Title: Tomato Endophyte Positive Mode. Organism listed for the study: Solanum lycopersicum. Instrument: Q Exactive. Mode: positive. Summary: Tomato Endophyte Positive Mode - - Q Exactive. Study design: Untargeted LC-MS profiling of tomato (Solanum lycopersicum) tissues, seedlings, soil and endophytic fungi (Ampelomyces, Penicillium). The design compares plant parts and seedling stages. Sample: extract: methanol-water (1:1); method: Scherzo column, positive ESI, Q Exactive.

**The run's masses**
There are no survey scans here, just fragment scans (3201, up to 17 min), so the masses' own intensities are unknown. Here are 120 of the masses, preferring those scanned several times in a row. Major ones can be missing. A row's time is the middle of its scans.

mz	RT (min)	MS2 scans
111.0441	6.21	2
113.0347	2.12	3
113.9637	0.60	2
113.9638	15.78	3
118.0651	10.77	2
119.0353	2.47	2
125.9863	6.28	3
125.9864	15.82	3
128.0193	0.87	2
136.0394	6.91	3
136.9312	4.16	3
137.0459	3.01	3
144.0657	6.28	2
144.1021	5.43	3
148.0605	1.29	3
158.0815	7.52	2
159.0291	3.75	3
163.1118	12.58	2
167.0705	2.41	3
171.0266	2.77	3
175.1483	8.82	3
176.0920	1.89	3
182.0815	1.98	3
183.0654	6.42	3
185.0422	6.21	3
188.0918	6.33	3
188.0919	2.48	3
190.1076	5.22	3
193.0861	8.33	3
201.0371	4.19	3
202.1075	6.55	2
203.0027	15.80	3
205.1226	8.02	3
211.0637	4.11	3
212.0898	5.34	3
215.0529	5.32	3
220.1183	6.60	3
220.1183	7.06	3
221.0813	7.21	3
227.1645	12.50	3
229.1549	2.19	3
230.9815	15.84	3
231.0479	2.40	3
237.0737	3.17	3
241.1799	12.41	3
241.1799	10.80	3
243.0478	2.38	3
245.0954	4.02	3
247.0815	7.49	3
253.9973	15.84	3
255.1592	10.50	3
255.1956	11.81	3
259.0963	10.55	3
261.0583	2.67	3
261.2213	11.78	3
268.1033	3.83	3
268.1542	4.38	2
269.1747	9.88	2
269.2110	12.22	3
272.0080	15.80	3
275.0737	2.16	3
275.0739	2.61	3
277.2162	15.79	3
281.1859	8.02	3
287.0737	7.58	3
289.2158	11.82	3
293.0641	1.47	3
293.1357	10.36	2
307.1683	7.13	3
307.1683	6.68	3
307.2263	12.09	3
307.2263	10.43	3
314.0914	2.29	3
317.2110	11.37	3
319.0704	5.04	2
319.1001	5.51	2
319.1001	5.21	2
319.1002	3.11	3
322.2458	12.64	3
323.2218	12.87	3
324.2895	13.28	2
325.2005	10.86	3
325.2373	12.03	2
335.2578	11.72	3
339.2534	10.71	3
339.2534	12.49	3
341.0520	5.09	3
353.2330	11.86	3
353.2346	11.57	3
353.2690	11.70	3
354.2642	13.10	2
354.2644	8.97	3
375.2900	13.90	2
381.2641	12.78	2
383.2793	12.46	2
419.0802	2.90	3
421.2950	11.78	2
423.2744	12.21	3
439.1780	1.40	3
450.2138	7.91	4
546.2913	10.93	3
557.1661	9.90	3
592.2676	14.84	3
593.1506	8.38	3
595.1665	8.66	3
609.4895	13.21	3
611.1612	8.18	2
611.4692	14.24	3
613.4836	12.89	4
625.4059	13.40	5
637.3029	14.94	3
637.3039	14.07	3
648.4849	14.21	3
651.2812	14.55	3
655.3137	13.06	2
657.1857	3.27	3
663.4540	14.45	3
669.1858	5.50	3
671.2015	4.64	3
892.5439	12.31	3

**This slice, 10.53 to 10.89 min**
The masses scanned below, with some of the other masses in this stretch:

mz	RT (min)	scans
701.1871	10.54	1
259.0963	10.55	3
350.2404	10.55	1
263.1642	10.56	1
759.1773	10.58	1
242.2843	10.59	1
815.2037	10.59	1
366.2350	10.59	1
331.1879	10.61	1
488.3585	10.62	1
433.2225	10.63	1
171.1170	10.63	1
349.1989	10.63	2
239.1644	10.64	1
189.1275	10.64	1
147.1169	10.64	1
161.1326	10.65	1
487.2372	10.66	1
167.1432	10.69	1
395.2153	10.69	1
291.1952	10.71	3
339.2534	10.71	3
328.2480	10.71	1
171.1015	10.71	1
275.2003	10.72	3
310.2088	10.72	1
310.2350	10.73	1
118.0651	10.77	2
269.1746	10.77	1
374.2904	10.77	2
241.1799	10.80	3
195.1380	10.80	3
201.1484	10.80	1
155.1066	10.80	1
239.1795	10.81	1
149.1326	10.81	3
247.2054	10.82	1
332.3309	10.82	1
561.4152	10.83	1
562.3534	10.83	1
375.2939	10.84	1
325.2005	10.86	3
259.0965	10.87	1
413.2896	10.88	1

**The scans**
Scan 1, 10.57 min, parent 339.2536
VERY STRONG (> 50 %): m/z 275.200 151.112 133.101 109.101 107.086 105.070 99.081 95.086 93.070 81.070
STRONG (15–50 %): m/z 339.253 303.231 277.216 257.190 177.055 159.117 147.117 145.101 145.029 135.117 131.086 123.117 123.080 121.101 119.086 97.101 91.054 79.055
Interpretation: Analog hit: FA 18:2;O3 | [M+H-H2O]+ | delta +28.0313 | +C2H4. Ion formula C20H35O4+. Reads as C2H4 more (chain two carbons longer, or two methyls). The formula is firmer than the structure.

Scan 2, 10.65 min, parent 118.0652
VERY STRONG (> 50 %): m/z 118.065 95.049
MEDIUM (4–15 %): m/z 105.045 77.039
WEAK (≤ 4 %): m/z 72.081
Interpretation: Tentative composition C8H8N+.

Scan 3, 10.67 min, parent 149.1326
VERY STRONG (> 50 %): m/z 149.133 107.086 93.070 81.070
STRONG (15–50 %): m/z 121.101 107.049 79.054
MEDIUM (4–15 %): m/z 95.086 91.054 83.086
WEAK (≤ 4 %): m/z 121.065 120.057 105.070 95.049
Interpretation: The ion is C11H17+.

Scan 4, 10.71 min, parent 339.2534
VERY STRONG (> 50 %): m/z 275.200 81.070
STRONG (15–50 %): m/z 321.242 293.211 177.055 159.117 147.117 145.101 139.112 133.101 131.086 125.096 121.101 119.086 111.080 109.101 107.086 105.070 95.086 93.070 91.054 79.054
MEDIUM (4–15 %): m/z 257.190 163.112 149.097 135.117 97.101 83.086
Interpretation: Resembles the [M+H-H2O]+ spectrum of FA 18:2;O3 (m/z 311.2217); the precursor differs by +C2H4. That gives C20H35O4+. Suggests C2H4 more (chain two carbons longer, or two methyls). The formula is firmer than the structure.

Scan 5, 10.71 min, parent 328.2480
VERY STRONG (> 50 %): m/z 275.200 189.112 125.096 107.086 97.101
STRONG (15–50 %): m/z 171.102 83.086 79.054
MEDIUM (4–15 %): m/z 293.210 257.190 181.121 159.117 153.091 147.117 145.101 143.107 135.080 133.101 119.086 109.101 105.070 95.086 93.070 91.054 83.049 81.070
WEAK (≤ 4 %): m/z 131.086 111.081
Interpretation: The ion is C18H34NO4+.

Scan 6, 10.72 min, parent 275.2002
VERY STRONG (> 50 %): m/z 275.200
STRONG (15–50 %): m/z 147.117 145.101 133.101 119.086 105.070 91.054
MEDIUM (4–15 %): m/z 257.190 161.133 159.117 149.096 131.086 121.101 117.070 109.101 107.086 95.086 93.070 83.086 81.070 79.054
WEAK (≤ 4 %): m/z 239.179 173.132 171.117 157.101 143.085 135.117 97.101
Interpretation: The ion is C18H27O2+.

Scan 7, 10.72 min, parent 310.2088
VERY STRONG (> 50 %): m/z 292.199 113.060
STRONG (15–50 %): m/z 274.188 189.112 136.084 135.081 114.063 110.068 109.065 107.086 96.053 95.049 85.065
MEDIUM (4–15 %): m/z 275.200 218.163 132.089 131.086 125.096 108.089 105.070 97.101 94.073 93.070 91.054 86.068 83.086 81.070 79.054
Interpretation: Precursor loses H2O to 292.199, 2 H2O to 274.188. Tentative composition C18H29O4+. The selected precursor is its M+1 isotope peak.

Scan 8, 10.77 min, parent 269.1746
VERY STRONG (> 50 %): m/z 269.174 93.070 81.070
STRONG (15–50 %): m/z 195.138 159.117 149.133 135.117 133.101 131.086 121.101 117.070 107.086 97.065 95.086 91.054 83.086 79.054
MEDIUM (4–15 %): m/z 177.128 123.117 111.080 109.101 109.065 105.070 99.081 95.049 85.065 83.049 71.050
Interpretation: The ion is C15H25O4+.

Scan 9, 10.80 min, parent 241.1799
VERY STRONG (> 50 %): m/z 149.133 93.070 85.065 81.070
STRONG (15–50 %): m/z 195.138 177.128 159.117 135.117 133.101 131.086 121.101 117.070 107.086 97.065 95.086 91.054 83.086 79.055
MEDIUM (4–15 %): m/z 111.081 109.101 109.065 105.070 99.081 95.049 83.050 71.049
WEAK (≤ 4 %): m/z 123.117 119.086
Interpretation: The ion is C14H25O3+.

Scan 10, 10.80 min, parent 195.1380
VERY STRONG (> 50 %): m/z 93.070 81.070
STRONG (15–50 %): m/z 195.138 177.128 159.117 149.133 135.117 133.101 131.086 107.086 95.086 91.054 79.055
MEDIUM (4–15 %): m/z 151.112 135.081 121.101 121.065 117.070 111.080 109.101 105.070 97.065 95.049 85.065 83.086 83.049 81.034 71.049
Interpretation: The ion is C12H19O2+. May be an in-source fragment.

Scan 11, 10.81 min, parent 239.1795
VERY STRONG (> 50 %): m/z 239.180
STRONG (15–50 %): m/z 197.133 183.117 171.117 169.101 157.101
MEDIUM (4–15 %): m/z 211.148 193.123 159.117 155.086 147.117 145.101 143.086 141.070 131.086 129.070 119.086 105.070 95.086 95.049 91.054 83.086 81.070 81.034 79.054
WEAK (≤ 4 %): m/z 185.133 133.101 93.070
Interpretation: The ion is C18H23+.

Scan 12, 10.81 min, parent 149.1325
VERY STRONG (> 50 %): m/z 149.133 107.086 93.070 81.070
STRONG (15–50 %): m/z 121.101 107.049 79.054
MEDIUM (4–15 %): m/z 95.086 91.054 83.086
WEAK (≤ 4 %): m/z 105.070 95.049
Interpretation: The ion is C11H17+.

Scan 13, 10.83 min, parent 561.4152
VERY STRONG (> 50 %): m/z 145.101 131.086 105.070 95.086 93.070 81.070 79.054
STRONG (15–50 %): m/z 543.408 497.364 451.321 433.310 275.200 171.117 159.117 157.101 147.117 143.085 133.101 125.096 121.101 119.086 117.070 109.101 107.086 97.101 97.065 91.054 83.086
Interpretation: Ion C34H57O6+, likely [M+H]+ of C34H56O6; structure open.

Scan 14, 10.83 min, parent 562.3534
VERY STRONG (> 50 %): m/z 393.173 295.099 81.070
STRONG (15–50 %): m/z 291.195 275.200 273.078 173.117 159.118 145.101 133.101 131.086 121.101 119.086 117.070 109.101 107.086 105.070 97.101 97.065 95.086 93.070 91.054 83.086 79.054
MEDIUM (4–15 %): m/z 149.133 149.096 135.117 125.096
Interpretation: Fragments with one fitting formula: 109.101 C8H13+, 95.086 C7H11+, 93.070 C7H9+, 81.070 C6H9+, 79.054 C6H7+. Ranked ion formulas (unconfirmed): C35H48NO5+, score 0.67. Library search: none.

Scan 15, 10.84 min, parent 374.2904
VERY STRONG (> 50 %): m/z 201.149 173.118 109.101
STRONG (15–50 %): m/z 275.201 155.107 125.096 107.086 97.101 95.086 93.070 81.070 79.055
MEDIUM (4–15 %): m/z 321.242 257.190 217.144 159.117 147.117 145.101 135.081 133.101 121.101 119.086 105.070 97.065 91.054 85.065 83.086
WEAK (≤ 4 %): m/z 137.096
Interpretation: Ion C20H40NO5+, likely [M+NH4]+ of C20H36O5; structure open.

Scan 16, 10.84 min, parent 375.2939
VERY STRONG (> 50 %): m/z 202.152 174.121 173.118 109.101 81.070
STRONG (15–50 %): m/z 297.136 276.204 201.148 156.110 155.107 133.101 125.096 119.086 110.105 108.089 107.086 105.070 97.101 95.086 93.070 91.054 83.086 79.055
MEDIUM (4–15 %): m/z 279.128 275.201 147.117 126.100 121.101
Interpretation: Ion C20H40NO5+, likely [M+NH4]+ of C20H36O5; structure open. The selected precursor is its M+1 isotope peak.

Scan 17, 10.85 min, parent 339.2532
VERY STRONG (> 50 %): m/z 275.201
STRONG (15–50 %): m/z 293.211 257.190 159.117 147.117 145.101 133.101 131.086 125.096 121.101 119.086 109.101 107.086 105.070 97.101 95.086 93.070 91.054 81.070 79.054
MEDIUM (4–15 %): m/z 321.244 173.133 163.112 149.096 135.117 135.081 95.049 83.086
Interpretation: Comes out with scan 15, and the two masses fit one molecule, C20H36O5, as [M+NH4]+ there and [M+H-H2O]+ here. The ion is then C20H35O4+.

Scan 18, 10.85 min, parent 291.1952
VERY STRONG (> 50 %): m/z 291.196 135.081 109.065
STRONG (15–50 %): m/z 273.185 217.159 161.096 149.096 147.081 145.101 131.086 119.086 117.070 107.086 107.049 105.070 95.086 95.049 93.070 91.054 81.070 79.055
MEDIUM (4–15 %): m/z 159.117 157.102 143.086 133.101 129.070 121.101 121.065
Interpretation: The ion is C18H27O3+.

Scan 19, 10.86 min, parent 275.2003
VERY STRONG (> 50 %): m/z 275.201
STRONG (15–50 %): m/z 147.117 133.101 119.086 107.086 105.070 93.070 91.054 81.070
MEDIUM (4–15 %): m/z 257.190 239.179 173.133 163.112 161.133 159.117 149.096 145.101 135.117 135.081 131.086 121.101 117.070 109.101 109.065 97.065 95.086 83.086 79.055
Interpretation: The ion is C18H27O2+.

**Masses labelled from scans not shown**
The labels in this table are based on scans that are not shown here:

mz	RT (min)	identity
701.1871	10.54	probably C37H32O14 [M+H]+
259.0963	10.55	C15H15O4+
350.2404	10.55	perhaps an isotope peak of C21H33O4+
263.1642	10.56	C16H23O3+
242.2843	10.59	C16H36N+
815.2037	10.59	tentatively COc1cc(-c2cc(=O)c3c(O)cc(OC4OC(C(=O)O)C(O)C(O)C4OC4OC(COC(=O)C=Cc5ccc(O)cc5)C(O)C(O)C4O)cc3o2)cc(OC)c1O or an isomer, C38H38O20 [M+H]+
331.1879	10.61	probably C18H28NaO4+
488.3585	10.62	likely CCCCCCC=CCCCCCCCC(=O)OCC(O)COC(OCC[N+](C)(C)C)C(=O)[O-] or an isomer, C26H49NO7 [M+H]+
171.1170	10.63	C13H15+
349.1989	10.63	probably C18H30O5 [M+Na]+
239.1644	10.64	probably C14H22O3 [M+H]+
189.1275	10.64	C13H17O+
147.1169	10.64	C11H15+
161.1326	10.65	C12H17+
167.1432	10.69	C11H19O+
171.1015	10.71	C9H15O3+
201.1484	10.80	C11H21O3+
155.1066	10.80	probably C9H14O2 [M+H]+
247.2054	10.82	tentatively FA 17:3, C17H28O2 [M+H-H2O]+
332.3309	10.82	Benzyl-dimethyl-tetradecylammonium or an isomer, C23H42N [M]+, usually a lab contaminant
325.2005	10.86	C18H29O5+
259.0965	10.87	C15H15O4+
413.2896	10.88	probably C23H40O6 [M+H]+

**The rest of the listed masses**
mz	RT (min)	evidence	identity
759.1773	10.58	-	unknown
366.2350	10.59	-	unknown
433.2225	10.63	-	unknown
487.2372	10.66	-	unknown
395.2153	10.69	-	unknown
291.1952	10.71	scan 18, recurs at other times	C18H27O3+ (perhaps background, or a peak's tail)
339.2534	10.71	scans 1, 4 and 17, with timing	probably [M+H-H2O]+ of the molecule that gives 374.2904 (C20H36O5)
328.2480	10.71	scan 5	C18H34NO4+
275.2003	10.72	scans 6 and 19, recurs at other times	C18H27O2+ (perhaps background, or a peak's tail)
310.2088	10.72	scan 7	perhaps an isotope peak of C18H29O4+
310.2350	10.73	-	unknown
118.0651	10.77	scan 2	tentatively C8H8N+
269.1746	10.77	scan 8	C15H25O4+
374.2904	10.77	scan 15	probably C20H36O5 [M+NH4]+
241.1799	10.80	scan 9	C14H25O3+
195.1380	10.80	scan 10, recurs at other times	C12H19O2+ (perhaps background, or a peak's tail)
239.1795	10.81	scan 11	C18H23+
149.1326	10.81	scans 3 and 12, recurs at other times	C11H17+ (perhaps background, or a peak's tail)
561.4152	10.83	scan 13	probably C34H56O6 [M+H]+
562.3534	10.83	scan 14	unknown
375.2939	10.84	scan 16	perhaps an isotope peak of C20H40NO5+

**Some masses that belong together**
- At 10.77 min, 2 masses probably come from one molecule, C20H36O5: 374.2904 [M+NH4]+ and 339.2534 [M+H-H2O]+.